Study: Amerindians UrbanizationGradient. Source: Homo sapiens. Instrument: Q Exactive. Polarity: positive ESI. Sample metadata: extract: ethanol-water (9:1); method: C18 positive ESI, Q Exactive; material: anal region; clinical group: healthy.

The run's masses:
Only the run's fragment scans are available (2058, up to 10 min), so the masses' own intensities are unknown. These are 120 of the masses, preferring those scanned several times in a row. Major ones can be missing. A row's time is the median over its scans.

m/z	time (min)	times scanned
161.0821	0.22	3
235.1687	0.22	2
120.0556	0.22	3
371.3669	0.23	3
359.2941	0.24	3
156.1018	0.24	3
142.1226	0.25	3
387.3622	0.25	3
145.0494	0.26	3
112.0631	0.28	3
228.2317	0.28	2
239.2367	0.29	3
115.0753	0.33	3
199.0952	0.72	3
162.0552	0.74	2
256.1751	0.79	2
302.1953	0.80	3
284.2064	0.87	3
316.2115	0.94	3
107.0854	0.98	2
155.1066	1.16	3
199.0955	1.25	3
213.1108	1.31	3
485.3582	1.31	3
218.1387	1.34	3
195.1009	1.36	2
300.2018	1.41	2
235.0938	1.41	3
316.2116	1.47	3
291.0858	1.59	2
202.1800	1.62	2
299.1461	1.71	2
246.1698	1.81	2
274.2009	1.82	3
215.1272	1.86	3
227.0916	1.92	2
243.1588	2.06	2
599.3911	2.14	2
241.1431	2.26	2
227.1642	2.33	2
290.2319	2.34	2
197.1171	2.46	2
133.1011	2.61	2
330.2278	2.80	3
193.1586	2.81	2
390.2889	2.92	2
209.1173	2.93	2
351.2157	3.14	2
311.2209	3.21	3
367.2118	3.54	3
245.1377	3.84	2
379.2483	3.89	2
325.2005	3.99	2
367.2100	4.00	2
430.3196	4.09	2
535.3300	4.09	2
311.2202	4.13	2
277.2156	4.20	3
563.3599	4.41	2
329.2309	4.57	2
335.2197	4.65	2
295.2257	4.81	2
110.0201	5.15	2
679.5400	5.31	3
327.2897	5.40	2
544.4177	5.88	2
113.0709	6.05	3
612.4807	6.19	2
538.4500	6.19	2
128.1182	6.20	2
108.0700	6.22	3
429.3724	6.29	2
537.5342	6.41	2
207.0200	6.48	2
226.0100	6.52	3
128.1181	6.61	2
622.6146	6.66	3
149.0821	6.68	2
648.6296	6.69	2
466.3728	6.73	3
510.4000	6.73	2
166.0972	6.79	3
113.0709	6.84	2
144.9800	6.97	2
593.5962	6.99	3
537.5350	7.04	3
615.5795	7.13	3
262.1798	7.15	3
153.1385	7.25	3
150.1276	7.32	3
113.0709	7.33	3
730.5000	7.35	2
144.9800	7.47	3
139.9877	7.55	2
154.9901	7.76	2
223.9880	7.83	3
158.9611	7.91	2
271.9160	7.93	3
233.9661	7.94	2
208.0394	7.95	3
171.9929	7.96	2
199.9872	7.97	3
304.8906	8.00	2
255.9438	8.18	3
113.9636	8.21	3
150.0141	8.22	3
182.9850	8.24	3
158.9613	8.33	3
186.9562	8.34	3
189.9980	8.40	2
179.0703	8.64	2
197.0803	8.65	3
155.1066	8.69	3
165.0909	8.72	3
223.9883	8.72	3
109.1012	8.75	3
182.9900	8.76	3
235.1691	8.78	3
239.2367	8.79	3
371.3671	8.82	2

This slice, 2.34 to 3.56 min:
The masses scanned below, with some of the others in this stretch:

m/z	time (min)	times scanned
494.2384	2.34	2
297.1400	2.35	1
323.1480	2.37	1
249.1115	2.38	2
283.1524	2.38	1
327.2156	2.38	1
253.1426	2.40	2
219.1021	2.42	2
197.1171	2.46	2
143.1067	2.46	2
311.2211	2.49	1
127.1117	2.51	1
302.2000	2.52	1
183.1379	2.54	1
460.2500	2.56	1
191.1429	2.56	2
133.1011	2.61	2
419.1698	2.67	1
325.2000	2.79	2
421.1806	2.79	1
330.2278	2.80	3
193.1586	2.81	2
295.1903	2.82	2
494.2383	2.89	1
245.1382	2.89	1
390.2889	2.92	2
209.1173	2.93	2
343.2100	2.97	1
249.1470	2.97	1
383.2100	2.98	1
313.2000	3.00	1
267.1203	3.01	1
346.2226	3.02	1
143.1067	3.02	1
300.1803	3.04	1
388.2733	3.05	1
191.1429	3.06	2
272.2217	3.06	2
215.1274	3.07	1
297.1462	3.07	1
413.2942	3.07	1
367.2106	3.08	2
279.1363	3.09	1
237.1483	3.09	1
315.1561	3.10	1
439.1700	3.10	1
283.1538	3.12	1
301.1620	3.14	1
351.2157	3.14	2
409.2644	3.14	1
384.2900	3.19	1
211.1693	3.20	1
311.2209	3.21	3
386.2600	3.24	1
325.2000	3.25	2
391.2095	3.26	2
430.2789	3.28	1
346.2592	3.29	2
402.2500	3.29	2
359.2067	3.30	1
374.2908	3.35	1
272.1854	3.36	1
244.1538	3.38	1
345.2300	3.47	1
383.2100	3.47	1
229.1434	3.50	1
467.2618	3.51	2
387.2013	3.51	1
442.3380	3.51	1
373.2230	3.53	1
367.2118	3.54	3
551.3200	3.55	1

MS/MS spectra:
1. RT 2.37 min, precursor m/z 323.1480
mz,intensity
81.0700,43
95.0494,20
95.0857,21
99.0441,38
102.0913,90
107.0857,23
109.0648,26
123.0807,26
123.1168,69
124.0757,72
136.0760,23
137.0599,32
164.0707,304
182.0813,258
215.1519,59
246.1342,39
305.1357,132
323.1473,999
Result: Ion formula probably C15H24NaO6+. This scan alone may not settle the call.

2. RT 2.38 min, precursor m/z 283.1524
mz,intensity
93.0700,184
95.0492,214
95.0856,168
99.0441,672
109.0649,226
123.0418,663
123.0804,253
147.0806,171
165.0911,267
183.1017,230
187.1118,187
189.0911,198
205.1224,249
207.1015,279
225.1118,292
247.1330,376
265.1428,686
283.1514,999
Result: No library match. No confident formula. Precursor loses H2O to 265.1428. Fragments with one fitting formula: 95.0856 C7H11+, 93.0700 C7H9+.

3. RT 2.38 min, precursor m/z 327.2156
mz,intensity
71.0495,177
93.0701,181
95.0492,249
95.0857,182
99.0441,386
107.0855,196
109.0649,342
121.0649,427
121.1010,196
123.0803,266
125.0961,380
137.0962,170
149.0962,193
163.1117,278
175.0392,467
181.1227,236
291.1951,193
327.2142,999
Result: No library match. No confident formula. Precursor loses 2 H2O to 291.1951. Fragments with one fitting formula: 107.0855 C8H11+, 95.0857 C7H11+, 93.0701 C7H9+, 71.0495 C4H7O+.

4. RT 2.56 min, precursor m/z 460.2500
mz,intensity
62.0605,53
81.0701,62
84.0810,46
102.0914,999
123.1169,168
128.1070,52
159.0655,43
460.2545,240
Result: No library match. Formula candidates: C29H34NO4+, score 0.15. Fragments with one fitting formula: 123.1169 C9H15+, 81.0701 C6H9+, 62.0605 C2H8NO+.

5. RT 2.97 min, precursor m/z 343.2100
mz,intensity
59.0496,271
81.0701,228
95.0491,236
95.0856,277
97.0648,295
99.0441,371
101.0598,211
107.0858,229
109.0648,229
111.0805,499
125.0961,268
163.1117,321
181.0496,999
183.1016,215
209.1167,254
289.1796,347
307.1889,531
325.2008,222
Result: C18H31O6+; most likely C18H30O6 as [M+H]+. No structure assigned. This scan alone may not settle the call.
Peak formulas, by exact mass: 59.0496 C3H7O+; 81.0701 C6H9+; 95.0491 C6H7O+; 95.0856 C7H11+; 97.0648 C6H9O+; 99.0441 C5H7O2+; 101.0598 C5H9O2+; 107.0858 C8H11+; 109.0648 C7H9O+; 111.0805 C7H11O+; 163.1117 C11H15O+; 181.0496 C9H9O4+; 183.1016 C10H15O3+; 209.1167 C12H17O3+; 289.1796 C18H25O3+ (loss of 3 H2O); 307.1889 C18H27O4+ (loss of 2 H2O); 325.2008 C18H29O5+ (loss of H2O)

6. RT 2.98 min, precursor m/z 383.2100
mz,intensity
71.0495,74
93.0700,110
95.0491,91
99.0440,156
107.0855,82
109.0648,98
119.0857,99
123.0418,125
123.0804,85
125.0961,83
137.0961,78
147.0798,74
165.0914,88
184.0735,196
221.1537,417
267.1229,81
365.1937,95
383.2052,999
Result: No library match. Formula candidates: C17H35O7S+, score 0.18. Fragments with one fitting formula: 119.0857 C9H11+, 107.0855 C8H11+, 93.0700 C7H9+, 71.0495 C4H7O+.

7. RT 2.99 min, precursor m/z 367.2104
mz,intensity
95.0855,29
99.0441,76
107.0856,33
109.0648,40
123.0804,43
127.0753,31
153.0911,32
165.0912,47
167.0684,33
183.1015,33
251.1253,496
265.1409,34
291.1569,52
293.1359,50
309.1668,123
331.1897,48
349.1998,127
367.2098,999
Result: C18H32NaO6+; most likely C18H32O6 as [M+Na]+. No structure assigned. This ion alone may not settle the call.
Peak formulas, by exact mass: 95.0855 C7H11+; 99.0441 C5H7O2+; 107.0856 C8H11+; 109.0648 C7H9O+; 127.0753 C7H11O2+; 153.0911 C9H13O2+; 165.0912 C10H13O2+; 167.0684 C7H12NaO3+; 183.1015 C10H15O3+; 251.1253 C12H20NaO4+; 265.1409 C13H22NaO4+; 291.1569 C15H24NaO4+ (loss of C3H8O2); 293.1359 C14H22NaO5+ (loss of C4H10O); 309.1668 C15H26NaO5+ (loss of C3H6O); 349.1998 C18H30NaO5+ (loss of H2O); 367.2098 C18H32NaO6+ precursor

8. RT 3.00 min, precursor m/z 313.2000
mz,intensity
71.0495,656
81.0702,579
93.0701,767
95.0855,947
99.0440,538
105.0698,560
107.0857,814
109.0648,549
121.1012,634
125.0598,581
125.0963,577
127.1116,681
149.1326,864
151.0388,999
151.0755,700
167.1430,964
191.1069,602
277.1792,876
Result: C17H29O5+; most likely C17H28O5 as [M+H]+. No structure assigned.
Peak formulas, by exact mass: 71.0495 C4H7O+; 81.0702 C6H9+; 93.0701 C7H9+; 95.0855 C7H11+; 99.0440 C5H7O2+; 105.0698 C8H9+; 107.0857 C8H11+; 109.0648 C7H9O+; 125.0598 C7H9O2+; 127.1116 C8H15O+; 149.1326 C11H17+; 151.0388 C8H7O3+; 151.0755 C9H11O2+; 167.1430 C11H19O+; 277.1792 C17H25O3+ (loss of 2 H2O)

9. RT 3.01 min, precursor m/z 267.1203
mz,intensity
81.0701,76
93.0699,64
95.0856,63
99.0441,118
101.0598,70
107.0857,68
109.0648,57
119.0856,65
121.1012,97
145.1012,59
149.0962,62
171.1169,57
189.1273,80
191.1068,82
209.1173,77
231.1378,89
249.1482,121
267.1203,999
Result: C12H20NaO5+; most likely C12H20O5 as [M+Na]+. No structure assigned.
Peak formulas, by exact mass: 81.0701 C6H9+; 93.0699 C7H9+; 95.0856 C7H11+; 99.0441 C5H7O2+; 101.0598 C5H9O2+; 107.0857 C8H11+; 109.0648 C7H9O+; 119.0856 C9H11+; 145.1012 C11H13+; 149.0962 C10H13O+; 191.1068 C12H15O2+; 209.1173 C12H17O3+; 267.1203 C12H20NaO5+ precursor

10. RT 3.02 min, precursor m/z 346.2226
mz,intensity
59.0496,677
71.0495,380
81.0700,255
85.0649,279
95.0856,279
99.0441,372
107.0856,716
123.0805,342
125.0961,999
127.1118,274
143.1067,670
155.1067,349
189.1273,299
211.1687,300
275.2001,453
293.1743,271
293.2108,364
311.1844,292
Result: C17H32NO6+; most likely C17H28O6 as [M+NH4]+. No structure assigned.
Peak formulas, by exact mass: 59.0496 C3H7O+; 71.0495 C4H7O+; 81.0700 C6H9+; 85.0649 C5H9O+; 95.0856 C7H11+; 99.0441 C5H7O2+; 107.0856 C8H11+; 127.1118 C8H15O+; 143.1067 C8H15O2+; 155.1067 C9H15O2+; 189.1273 C13H17O+; 211.1687 C13H23O2+; 293.1743 C17H25O4+ (loss of 2 H2O + NH3); 311.1844 C17H27O5+ (loss of H2O + NH3)

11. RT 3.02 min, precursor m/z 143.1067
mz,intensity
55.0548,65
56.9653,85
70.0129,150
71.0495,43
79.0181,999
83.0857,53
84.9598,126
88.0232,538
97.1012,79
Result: C8H15O2+; most likely C8H14O2 as [M+H]+. No structure assigned. Some main peaks are unassigned, so the spectrum may be mixed.

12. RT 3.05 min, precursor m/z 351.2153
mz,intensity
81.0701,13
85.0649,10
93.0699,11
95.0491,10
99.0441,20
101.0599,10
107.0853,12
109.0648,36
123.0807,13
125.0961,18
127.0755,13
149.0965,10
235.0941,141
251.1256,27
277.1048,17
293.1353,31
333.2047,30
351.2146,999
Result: Ion formula probably C18H32NaO5+.
Peak formulas, by exact mass: 81.0701 C6H9+; 85.0649 C5H9O+; 93.0699 C7H9+; 95.0491 C6H7O+; 99.0441 C5H7O2+; 101.0599 C5H9O2+; 107.0853 C8H11+; 109.0648 C7H9O+; 127.0755 C7H11O2+; 149.0965 C10H13O+; 235.0941 C11H16NaO4+; 251.1256 C12H20NaO4+; 293.1353 C14H22NaO5+ (loss of C4H10); 333.2047 C18H30NaO4+ (loss of H2O); 351.2146 C18H32NaO5+ precursor

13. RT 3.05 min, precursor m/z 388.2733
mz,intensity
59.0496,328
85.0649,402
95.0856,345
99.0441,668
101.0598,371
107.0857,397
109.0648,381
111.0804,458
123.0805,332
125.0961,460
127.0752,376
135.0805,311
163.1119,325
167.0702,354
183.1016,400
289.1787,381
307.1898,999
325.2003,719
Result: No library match. No confident formula. Fragments with one fitting formula: 107.0857 C8H11+, 95.0856 C7H11+, 59.0496 C3H7O+.

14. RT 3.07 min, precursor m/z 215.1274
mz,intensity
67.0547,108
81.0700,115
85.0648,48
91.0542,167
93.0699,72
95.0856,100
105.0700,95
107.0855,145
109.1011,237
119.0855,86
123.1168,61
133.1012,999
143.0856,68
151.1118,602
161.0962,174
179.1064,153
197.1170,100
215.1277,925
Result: Tentatively the lipid FA 11:2;O2 (C11H18O4, [M+H]+).
Peak formulas, by exact mass: 67.0547 C5H7+; 81.0700 C6H9+; 85.0648 C5H9O+; 91.0542 C7H7+; 93.0699 C7H9+; 95.0856 C7H11+; 105.0700 C8H9+; 107.0855 C8H11+; 109.1011 C8H13+; 119.0855 C9H11+; 123.1168 C9H15+ (loss of C2H4O4); 143.0856 C11H11+; 151.1118 C10H15O+ (loss of CH2O2 + H2O); 161.0962 C11H13O+ (loss of 3 H2O); 179.1064 C11H15O2+ (loss of 2 H2O); 197.1170 C11H17O3+ (loss of H2O); 215.1277 C11H19O4+ precursor

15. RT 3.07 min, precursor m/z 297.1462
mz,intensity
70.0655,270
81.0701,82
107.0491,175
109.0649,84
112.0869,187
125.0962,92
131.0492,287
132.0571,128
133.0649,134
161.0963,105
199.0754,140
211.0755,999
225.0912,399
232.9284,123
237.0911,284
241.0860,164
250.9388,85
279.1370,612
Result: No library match. Formula candidates: C14H22ClN4O+, score 0.10. Precursor loses H2O to 279.1370. Fragments with one fitting formula: 81.0701 C6H9+, 70.0655 C4H8N+. Possible markers: 70.0655 (proline immonium).

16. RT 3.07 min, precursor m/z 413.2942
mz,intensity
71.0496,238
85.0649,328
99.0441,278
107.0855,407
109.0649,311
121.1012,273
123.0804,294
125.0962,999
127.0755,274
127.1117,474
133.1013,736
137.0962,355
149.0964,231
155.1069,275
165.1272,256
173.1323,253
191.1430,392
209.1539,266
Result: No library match. No confident formula. Fragments with one fitting formula: 173.1323 C13H17+, 155.1069 C9H15O2+, 149.0964 C10H13O+, 107.0855 C8H11+, 71.0496 C4H7O+.

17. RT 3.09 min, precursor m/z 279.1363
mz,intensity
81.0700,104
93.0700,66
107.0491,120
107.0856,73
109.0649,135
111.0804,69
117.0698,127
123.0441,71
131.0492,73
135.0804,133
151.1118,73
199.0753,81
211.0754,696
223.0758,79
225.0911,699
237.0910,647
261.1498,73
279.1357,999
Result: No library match. Formula candidates: C19H19O2+, score 0.18; C11H23N2O4S+, score 0.16. Fragments with one fitting formula: 117.0698 C9H9+, 107.0856 C8H11+, 93.0700 C7H9+, 81.0700 C6H9+.

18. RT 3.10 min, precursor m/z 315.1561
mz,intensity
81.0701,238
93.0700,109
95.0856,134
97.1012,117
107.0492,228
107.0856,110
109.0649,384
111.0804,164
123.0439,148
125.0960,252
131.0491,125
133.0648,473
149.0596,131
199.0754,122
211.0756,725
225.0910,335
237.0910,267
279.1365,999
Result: Ion formula probably C17H24NaO4+. This ion alone may not settle the call.
Peak formulas, by exact mass: 81.0701 C6H9+; 93.0700 C7H9+; 95.0856 C7H11+; 97.1012 C7H13+; 107.0492 C7H7O+; 107.0856 C8H11+; 109.0649 C7H9O+; 111.0804 C7H11O+; 123.0439 C7H7O2+; 131.0491 C9H7O+; 133.0648 C9H9O+; 149.0596 C9H9O2+

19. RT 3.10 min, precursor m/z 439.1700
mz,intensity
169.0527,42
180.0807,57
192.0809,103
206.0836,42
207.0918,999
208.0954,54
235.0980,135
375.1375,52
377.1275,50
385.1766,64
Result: Ion formula probably C25H23N6S+.
Peak formulas, by exact mass: 180.0807 C13H10N+; 192.0809 C14H10N+; 207.0918 C14H11N2+; 235.0980 C14H11N4+

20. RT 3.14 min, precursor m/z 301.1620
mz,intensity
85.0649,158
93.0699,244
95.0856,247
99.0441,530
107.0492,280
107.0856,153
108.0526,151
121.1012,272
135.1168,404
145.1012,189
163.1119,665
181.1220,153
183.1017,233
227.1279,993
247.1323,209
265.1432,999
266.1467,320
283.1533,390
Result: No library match. No confident formula. Fragments with one fitting formula: 145.1012 C11H13+, 135.1168 C10H15+, 107.0856 C8H11+, 95.0856 C7H11+, 93.0699 C7H9+.

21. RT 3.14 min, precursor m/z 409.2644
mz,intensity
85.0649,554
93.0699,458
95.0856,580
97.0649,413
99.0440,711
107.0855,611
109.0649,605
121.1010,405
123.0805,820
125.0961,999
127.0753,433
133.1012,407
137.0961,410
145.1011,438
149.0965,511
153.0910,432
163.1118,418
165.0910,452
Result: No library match. No confident formula. Fragments with one fitting formula: 149.0965 C10H13O+, 145.1011 C11H13+, 107.0855 C8H11+, 95.0856 C7H11+, 93.0699 C7H9+.

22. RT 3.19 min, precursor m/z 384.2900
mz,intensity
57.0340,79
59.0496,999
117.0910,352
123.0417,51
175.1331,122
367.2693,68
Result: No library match. Formula candidates: C25H38NO2+, score 0.36. Fragments with one fitting formula: 59.0496 C3H7O+, 57.0340 C3H5O+.

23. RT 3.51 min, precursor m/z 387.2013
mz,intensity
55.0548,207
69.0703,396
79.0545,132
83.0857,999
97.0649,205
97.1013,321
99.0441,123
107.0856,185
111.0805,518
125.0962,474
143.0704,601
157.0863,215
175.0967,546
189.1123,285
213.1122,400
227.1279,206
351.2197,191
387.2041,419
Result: C19H31O8+; most likely C19H30O8 as [M+H]+. No structure assigned.
Peak formulas, by exact mass: 55.0548 C4H7+; 69.0703 C5H9+; 79.0545 C6H7+; 83.0857 C6H11+; 97.0649 C6H9O+; 97.1013 C7H13+; 99.0441 C5H7O2+; 107.0856 C8H11+; 111.0805 C7H11O+; 143.0704 C7H11O3+; 157.0863 C8H13O3+; 175.0967 C8H15O4+; 189.1123 C9H17O4+; 213.1122 C11H17O4+; 227.1279 C12H19O4+; 387.2041 C19H31O8+ precursor

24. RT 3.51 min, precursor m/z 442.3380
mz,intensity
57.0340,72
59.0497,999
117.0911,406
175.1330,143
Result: [M+NH4]+ of C21H44O8, probably PPG (7), CC(O)COC(C)COC(C)COC(C)COC(C)COC(C)COC(C)CO. Likely class: Organooxygen compounds.
Peak formulas, by exact mass: 57.0340 C3H5O+; 59.0497 C3H7O+; 117.0911 C6H13O2+; 175.1330 C9H19O3+
Structure candidates for C21H44O8 [M+NH4]+, most likely first: PPG (7), CC(O)COC(C)COC(C)COC(C)COC(C)COC(C)COC(C)CO: 71%; CC(O)COCC(C)OCC(C)OCC(C)OCC(C)OCC(C)OCC(C)O: 5%; not listed: 24%

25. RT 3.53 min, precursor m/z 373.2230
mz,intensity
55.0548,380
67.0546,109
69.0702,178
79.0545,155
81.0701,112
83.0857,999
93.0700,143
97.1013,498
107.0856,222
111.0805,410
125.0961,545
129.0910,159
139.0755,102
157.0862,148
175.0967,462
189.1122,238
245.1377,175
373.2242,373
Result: Ion formula probably C19H33O7+.
Peak formulas, by exact mass: 55.0548 C4H7+; 67.0546 C5H7+; 69.0702 C5H9+; 79.0545 C6H7+; 81.0701 C6H9+; 83.0857 C6H11+; 93.0700 C7H9+; 97.1013 C7H13+; 107.0856 C8H11+; 111.0805 C7H11O+; 129.0910 C7H13O2+; 139.0755 C8H11O2+; 157.0862 C8H13O3+; 175.0967 C8H15O4+; 189.1122 C9H17O4+; 245.1377 C12H21O5+; 373.2242 C19H33O7+ precursor

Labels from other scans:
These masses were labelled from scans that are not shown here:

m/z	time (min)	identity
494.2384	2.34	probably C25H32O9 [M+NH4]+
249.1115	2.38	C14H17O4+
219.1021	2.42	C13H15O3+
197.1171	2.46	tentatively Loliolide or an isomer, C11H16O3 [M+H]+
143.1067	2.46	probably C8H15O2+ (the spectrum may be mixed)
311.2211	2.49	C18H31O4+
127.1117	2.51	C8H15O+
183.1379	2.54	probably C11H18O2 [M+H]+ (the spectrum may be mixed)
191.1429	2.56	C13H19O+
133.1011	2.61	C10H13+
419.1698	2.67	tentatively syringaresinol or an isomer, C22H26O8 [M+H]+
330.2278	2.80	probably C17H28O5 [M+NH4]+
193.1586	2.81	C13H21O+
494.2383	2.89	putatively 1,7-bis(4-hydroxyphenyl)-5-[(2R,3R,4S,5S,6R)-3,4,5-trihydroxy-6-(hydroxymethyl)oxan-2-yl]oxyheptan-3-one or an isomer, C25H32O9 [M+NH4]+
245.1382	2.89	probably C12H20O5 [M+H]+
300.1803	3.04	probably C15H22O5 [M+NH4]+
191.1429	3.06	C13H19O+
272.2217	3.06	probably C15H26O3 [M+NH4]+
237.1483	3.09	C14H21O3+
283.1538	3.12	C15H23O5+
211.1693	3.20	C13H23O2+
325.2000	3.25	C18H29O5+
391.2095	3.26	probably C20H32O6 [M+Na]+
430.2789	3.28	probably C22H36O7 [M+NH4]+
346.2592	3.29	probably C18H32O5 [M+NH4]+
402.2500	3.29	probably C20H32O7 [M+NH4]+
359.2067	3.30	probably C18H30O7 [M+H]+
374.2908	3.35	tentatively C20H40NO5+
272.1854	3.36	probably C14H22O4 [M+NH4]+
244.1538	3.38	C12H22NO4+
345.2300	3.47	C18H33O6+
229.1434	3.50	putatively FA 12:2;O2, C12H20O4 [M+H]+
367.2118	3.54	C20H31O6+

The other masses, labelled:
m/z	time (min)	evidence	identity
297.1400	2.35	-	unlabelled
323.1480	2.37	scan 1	tentatively C15H24NaO6+
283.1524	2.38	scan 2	unlabelled
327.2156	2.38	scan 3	unlabelled
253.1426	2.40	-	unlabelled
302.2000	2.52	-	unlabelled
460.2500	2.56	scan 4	unlabelled
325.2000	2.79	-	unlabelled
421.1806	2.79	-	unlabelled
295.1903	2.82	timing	probably [M+H-H2O]+ of the molecule that gives 330.2278 (C17H28O5)
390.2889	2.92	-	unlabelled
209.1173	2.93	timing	probably [M+H-2H2O]+ of the molecule that gives 245.1382 (C12H20O5)
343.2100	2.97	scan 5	probably C18H30O6 [M+H]+
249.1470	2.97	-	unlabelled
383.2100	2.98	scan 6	unlabelled
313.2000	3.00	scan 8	probably C17H28O5 [M+H]+
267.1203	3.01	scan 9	probably C12H20O5 [M+Na]+
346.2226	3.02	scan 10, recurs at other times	probably C17H28O6 [M+NH4]+ (perhaps background, or a peak's tail)
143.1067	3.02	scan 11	probably C8H14O2 [M+H]+ (the spectrum may be mixed)
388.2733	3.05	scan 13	unlabelled
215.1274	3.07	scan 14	tentatively FA 11:2;O2, C11H18O4 [M+H]+
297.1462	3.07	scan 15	unlabelled
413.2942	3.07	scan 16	unlabelled
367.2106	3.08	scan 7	probably C18H32O6 [M+Na]+
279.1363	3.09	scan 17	unlabelled
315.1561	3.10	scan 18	tentatively C17H24NaO4+
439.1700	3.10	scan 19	tentatively C25H23N6S+
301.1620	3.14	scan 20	unlabelled
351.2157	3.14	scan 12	tentatively C18H32NaO5+
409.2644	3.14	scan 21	unlabelled
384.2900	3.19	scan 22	unlabelled
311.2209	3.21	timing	probably [M+H-H2O]+ of the molecule that gives 346.2592 (C18H32O5)
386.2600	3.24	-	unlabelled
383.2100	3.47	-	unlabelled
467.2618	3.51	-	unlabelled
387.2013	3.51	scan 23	probably C19H30O8 [M+H]+
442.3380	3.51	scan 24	likely PPG (7), C21H44O8 [M+NH4]+, usually a lab contaminant
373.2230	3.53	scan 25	tentatively C19H33O7+
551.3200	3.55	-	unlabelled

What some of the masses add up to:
- At 2.80 min, 2 masses probably come from one molecule, C17H28O5: 330.2278 [M+NH4]+ and 295.1903 [M+H-H2O]+.
- At 2.89 min, 2 masses probably come from one molecule, C12H20O5: 245.1382 [M+H]+ and 209.1173 [M+H-2H2O]+.
- At 3.29 min, 2 masses probably come from one molecule, C18H32O5: 346.2592 [M+NH4]+ and 311.2209 [M+H-H2O]+.